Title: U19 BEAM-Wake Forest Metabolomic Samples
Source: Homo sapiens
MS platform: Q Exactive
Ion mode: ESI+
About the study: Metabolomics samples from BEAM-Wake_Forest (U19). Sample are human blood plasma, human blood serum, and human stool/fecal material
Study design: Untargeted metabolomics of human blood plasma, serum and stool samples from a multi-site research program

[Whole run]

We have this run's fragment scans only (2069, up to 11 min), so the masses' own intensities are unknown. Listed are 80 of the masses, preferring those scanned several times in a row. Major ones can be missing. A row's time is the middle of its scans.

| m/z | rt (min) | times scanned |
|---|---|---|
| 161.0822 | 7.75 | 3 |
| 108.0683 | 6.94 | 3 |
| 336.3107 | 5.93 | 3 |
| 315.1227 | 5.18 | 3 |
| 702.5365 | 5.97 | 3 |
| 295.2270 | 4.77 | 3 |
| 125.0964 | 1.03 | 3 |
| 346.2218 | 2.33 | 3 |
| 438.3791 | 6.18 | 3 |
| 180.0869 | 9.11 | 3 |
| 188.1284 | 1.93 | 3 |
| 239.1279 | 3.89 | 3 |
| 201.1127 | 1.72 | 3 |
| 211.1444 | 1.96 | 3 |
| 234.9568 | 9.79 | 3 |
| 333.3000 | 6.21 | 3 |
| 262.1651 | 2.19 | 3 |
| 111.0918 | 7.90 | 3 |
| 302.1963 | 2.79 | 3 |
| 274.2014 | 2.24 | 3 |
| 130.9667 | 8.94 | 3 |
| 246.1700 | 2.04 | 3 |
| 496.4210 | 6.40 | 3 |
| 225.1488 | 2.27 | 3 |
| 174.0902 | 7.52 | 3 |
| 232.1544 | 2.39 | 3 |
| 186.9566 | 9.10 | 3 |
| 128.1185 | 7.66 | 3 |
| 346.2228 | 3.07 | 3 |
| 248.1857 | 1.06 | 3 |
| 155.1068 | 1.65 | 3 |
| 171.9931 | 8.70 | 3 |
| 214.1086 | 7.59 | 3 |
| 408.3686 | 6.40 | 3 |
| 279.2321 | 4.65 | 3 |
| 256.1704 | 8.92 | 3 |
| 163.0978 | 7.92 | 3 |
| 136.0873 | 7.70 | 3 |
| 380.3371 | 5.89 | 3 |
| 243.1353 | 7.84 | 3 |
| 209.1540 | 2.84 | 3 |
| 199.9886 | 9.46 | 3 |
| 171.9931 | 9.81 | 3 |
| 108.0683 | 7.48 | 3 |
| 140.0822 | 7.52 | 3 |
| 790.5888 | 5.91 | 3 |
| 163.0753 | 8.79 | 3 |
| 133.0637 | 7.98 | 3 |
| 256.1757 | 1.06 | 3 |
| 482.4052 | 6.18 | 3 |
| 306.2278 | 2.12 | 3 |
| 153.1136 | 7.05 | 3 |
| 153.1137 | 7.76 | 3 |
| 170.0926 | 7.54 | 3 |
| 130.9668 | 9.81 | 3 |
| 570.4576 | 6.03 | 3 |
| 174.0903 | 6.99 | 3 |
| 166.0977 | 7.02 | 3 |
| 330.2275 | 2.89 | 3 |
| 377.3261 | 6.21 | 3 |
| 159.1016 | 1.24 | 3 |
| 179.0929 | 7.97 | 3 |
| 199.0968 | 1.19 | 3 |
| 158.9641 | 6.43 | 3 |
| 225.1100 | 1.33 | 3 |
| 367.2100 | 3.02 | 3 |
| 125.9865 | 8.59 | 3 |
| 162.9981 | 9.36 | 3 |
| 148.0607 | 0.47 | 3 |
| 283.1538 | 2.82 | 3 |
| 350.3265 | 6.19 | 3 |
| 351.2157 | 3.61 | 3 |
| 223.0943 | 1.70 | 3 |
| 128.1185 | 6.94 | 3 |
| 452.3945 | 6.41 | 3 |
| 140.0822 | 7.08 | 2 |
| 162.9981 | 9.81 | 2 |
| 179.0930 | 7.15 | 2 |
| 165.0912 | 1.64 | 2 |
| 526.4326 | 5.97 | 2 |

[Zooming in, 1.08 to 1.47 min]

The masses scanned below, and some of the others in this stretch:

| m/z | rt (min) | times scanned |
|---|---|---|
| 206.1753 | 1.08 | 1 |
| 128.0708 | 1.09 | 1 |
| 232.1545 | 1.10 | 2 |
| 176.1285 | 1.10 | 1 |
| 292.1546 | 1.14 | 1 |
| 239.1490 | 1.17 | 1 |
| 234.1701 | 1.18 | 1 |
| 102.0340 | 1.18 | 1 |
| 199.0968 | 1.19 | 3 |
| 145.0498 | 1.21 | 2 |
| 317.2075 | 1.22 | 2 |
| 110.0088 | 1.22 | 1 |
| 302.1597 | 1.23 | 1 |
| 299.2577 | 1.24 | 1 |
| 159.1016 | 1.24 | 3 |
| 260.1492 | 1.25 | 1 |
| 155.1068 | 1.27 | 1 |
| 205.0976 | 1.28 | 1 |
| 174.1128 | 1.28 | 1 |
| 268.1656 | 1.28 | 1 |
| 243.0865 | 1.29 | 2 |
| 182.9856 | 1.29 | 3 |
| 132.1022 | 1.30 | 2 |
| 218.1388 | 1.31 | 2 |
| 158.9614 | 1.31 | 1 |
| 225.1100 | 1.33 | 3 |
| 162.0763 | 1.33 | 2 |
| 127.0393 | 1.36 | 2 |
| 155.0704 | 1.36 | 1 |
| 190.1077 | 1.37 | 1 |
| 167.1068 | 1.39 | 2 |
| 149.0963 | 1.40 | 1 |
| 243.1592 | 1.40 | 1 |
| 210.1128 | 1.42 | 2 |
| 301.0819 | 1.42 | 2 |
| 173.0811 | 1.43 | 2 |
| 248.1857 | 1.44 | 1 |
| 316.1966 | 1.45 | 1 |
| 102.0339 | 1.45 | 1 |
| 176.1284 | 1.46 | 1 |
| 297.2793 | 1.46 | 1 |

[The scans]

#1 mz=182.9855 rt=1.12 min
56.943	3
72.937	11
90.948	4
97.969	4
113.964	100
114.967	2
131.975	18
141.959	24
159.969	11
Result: Reads as inorganic or metal-containing ion. Confidence 0.80.

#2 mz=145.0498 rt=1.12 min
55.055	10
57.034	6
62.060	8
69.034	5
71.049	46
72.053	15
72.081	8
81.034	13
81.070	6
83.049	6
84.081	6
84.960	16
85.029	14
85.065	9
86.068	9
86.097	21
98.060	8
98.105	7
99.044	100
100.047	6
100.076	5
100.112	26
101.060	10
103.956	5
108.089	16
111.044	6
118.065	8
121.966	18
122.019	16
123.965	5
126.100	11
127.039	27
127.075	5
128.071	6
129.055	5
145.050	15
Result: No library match. No confident formula. Mass differences fit H2O to 127.039, CH2O2 to 99.044, C2H4O2 to 85.029, C2H2O3 to 71.049. Small ions: 127.039 C6H7O3+, 111.044 C6H7O2+, 101.060 C5H9O2+, 99.044 C5H7O2+, 85.065 C5H9O+, 85.029 C4H5O2+, 83.049 C5H7O+, 81.034 C5H5O+, 71.049 C4H7O+, 69.034 C4H5O+, 57.034 C3H5O+, 55.055 C4H7+.

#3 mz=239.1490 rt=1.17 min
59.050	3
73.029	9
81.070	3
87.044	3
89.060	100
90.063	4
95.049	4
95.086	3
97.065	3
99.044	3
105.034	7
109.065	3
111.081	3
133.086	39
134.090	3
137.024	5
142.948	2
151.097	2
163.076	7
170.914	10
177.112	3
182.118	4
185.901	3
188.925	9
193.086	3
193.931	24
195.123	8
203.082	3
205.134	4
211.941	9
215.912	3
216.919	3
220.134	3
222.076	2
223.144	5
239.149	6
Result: Tentatively pentaethylene glycol, OCCOCCOCCOCCOCCO or a related isomer (C10H22O6, [M+H]+). Confidence 0.58. Likely class: Organooxygen compounds.
Candidates for C10H22O6 [M+H]+, with the chance of each: pentaethylene glycol, OCCOCCOCCOCCOCCO, p=0.43; something else, p=0.57
Peak assignments: 73.029: C3H5O2+; 89.060: C4H9O2+; 105.034: C7H5O+; 133.086: C6H13O3+; 195.123: C8H19O5+ (loss of C2H4O); 239.149: precursor

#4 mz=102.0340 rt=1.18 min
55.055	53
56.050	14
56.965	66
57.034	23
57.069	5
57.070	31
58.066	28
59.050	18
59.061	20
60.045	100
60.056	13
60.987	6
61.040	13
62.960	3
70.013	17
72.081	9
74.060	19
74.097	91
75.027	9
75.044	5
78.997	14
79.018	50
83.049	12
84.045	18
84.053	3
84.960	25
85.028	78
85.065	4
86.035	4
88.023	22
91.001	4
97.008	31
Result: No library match. No confident formula.

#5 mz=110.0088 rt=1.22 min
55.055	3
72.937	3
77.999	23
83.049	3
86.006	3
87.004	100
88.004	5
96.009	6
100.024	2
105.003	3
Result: Likely magnesium adduct ion: MgC3H4NO2+. Confidence 0.94.

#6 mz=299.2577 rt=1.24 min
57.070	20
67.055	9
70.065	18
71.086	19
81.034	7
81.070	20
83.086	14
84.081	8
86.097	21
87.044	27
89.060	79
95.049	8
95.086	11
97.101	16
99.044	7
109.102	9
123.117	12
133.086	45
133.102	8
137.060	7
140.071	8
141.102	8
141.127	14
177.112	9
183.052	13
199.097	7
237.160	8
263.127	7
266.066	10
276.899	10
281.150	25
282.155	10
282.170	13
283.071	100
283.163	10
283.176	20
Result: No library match. No confident formula. Small ions: 141.127 C9H17O+, 133.086 C6H13O3+, 123.117 C9H15+, 109.102 C8H13+, 99.044 C5H7O2+, 97.101 C7H13+, 95.086 C7H11+, 95.049 C6H7O+, 89.060 C4H9O2+, 87.044 C4H7O2+, 86.097 C5H12N+, 84.081 C5H10N+, 83.086 C6H11+, 81.070 C6H9+, 81.034 C5H5O+, 71.086 C5H11+, 70.065 C4H8N+, 67.055 C5H7+, 57.070 C4H9+.

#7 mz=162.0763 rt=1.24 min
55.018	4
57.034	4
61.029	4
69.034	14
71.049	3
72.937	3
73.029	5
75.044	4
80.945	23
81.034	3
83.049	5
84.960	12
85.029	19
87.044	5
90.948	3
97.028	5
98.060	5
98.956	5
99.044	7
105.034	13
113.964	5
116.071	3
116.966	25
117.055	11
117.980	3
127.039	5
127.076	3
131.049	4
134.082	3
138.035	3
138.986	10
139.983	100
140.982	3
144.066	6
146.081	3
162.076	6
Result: Best ion formula, uncertain: C6H12NO4+. Some main peaks are unassigned, so the spectrum may be mixed.

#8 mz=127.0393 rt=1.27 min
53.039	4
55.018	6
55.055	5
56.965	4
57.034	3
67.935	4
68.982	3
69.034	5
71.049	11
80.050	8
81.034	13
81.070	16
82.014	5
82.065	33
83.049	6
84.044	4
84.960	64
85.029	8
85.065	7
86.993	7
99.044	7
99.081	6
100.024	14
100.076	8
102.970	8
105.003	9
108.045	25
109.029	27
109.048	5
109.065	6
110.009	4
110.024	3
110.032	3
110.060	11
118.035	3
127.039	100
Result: Best ion formula, uncertain: C6H7O3+.

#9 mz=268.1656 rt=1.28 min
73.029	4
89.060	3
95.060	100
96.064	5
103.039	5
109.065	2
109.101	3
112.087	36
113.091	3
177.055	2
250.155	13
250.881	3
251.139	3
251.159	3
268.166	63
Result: C13H22N3O3+; most likely C13H21N3O3 as [M+H]+. No structure assigned. Confidence 0.96.
Candidates for C13H21N3O3 [M+H]+, with the chance of each: O=C(O)CCCCCCC(=O)NCCc1cnc[nH]1 (in silico), p=0.18; something else, p=0.82
Peak assignments: 73.029: C3H5O2+; 95.060: C5H7N2+; 103.039: C4H7O3+; 112.087: C5H10N3+; 250.155: C13H20N3O2+ (loss of H2O); 268.166: precursor

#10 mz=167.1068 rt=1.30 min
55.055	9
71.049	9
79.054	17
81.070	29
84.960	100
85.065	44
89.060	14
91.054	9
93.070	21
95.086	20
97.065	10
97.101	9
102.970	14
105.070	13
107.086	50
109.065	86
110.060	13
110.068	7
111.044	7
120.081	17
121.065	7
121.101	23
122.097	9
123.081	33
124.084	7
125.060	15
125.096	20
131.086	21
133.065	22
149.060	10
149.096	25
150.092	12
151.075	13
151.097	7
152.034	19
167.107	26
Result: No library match. No confident formula. Mass differences fit H2O to 149.096, 2 H2O to 131.086, CH2O2 to 121.101, C2H4O2 to 107.086. Small ions: 149.096 C10H13O+, 125.096 C8H13O+, 125.060 C7H9O2+, 123.081 C8H11O+, 122.097 C8H12N+, 121.101 C9H13+, 121.065 C8H9O+, 120.081 C8H10N+, 111.044 C6H7O2+, 110.060 C6H8NO+, 109.065 C7H9O+, 107.086 C8H11+, 105.070 C8H9+, 97.101 C7H13+, 97.065 C6H9O+, 95.086 C7H11+, 93.070 C7H9+, 91.054 C7H7+, 89.060 C4H9O2+, 85.065 C5H9O+, 81.070 C6H9+, 79.054 C6H7+, 71.049 C4H7O+, 55.055 C4H7+.

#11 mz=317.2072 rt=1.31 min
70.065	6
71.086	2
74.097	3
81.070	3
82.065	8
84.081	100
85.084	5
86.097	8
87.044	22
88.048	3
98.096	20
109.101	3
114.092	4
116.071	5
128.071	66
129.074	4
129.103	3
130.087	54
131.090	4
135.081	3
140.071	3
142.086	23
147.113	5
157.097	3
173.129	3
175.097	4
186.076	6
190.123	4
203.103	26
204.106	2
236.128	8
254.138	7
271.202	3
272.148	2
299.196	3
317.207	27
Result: C15H29N2O5+; most likely C15H28N2O5 as [M+H]+. No structure assigned. Confidence 0.86.
Peak assignments: 70.065: C4H8N+; 82.065: C5H8N+; 84.081: C5H10N+; 86.097: C5H12N+; 87.044: C4H7O2+; 98.096: C6H12N+; 116.071: C5H10NO2+; 128.071: C6H10NO2+; 130.087: C6H12NO2+; 142.086: C7H12NO2+; 147.113: C6H15N2O2+; 175.097: C8H15O4+; 186.076: C8H12NO4+; 203.103: C8H15N2O4+; 236.128: C13H18NO3+; 254.138: C13H20NO4+; 317.207: precursor

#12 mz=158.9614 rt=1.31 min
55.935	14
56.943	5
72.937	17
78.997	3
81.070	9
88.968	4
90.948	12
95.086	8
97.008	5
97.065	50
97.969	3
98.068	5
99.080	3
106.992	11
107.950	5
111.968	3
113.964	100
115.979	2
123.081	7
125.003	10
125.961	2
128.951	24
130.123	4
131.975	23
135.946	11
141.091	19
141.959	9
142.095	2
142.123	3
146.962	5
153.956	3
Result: Reads as salt cluster ion. Confidence 0.80.

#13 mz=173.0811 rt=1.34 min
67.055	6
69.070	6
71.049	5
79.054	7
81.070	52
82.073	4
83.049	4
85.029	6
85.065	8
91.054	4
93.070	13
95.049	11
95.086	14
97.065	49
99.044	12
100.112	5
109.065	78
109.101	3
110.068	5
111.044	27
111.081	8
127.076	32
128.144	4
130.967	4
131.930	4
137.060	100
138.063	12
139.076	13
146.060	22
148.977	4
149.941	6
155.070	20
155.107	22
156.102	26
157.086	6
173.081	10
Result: Ion formula C8H13O4+; adduct and structure open. Confidence 1.00.
Peak assignments: 67.055: C5H7+; 69.070: C5H9+; 71.049: C4H7O+; 79.054: C6H7+ (loss of C2H6O4); 81.070: C6H9+ (loss of C2H4O4); 85.029: C4H5O2+ (loss of C4H8O2); 85.065: C5H9O+ (loss of C3H4O3); 91.054: C7H7+; 93.070: C7H9+ (loss of CH4O4); 95.049: C6H7O+ (loss of C2H6O3); 95.086: C7H11+ (loss of CH2O4); 97.065: C6H9O+ (loss of C2H4O3); 99.044: C5H7O2+ (loss of C3H6O2); 109.065: C7H9O+ (loss of CH2O2 + H2O); 111.044: C6H7O2+ (loss of C2H6O2); 111.081: C7H11O+ (loss of CH2O3); 127.076: C7H11O2+ (loss of CH2O2); 137.060: C8H9O2+ (loss of 2 H2O); 155.070: C8H11O3+ (loss of H2O); 173.081: precursor

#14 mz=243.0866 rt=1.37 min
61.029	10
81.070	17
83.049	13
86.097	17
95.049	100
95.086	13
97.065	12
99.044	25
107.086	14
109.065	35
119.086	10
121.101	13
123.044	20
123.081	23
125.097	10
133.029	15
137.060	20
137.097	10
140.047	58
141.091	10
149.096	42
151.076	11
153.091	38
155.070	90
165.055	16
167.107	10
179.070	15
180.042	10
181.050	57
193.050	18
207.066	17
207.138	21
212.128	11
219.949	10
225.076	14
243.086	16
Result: Level 4: C11H14O6 | [M+H]+.
Peak assignments: 61.029: C2H5O2+; 81.070: C6H9+; 83.049: C5H7O+; 95.049: C6H7O+; 95.086: C7H11+; 97.065: C6H9O+; 99.044: C5H7O2+; 107.086: C8H11+; 109.065: C7H9O+; 119.086: C9H11+; 121.101: C9H13+; 123.044: C7H7O2+; 123.081: C8H11O+; 125.097: C8H13O+; 133.029: C8H5O2+; 137.060: C8H9O2+; 137.097: C9H13O+; 140.047: C7H8O3+•; 141.091: C8H13O2+; 151.076: C9H11O2+ (loss of C2H4O4); 153.091: C9H13O2+ (loss of C2H2O4); 155.070: C8H11O3+ (loss of C3H4O3); 165.055: C9H9O3+ (loss of C2H6O3); 179.070: C10H11O3+ (loss of CH2O2 + H2O); 180.042: C9H8O4+•; 181.050: C9H9O4+ (loss of C2H6O2); 193.050: C10H9O4+; 207.066: C11H11O4+ (loss of 2 H2O); 225.076: C11H13O5+ (loss of H2O); 243.086: precursor

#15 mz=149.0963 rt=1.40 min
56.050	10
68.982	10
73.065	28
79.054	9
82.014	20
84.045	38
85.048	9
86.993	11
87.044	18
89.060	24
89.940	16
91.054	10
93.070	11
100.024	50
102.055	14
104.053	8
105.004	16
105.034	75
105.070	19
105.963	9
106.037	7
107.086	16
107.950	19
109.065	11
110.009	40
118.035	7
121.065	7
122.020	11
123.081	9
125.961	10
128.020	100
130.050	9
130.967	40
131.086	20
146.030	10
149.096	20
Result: Ion formula C10H13O+; adduct and structure open. Some main peaks are unassigned, so the spectrum may be mixed.

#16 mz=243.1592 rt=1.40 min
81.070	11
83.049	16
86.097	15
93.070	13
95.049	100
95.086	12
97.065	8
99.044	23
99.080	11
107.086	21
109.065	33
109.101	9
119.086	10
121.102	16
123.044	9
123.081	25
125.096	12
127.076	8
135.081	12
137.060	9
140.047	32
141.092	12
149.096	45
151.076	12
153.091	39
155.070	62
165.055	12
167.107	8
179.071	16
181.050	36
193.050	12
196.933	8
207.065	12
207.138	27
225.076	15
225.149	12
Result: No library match. No confident formula. Mass differences fit H2O to 225.149, 2 H2O to 207.138. Small ions: 167.107 C10H15O2+, 155.070 C8H11O3+, 141.092 C8H13O2+, 127.076 C7H11O2+, 125.096 C8H13O+, 123.081 C8H11O+, 121.102 C9H13+, 109.101 C8H13+, 109.065 C7H9O+, 107.086 C8H11+, 99.080 C6H11O+, 99.044 C5H7O2+, 97.065 C6H9O+, 95.086 C7H11+, 95.049 C6H7O+, 93.070 C7H9+, 86.097 C5H12N+, 83.049 C5H7O+, 81.070 C6H9+.

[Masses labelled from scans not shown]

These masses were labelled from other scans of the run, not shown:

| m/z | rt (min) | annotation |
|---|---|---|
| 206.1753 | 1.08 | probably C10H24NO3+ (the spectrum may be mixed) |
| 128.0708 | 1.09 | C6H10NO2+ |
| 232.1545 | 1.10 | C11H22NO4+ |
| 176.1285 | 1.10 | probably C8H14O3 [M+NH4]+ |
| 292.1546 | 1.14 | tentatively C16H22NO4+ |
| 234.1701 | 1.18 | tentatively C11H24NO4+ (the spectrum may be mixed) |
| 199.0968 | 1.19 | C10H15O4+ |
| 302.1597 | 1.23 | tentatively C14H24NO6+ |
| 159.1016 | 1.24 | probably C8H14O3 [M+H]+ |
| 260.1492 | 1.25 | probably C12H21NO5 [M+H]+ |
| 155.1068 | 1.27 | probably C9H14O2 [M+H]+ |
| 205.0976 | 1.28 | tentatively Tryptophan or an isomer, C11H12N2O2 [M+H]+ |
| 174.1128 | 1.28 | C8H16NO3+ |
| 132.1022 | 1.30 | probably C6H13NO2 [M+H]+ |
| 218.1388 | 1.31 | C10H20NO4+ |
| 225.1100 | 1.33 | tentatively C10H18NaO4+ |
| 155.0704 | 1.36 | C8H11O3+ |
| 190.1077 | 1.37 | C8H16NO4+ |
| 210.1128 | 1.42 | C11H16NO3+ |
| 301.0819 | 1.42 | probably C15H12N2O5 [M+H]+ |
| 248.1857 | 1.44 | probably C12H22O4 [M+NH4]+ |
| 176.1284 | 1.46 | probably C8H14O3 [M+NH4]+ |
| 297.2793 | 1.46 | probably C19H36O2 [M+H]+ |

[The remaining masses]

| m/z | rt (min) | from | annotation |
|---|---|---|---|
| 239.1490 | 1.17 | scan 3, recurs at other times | tentatively pentaethylene glycol or an isomer, C10H22O6 [M+H]+, usually a lab contaminant (perhaps background, or a peak's tail) |
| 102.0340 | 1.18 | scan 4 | unknown |
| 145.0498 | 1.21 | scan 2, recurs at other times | unknown (perhaps background, or a peak's tail) |
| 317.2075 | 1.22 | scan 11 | probably C15H28N2O5 [M+H]+ |
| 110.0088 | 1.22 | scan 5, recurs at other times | probably a magnesium adduct ion (perhaps background, or a peak's tail) |
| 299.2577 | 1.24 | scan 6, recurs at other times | unknown (perhaps background, or a peak's tail) |
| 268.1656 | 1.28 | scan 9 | probably C13H21N3O3 [M+H]+ |
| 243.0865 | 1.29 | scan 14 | probably C11H14O6 [M+H]+ |
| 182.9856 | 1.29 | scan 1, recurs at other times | probably an inorganic or metal-containing ion (perhaps background, or a peak's tail) |
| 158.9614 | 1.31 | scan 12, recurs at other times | probably a salt cluster ion (perhaps background, or a peak's tail) |
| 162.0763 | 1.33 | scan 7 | tentatively C6H12NO4+ (the spectrum may be mixed) |
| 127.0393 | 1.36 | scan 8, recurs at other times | tentatively C6H7O3+ (perhaps background, or a peak's tail) |
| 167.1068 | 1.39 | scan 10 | unknown |
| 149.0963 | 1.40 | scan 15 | probably C10H13O+ (the spectrum may be mixed) |
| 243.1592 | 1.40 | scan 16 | unknown |
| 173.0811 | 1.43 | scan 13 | C8H13O4+ |
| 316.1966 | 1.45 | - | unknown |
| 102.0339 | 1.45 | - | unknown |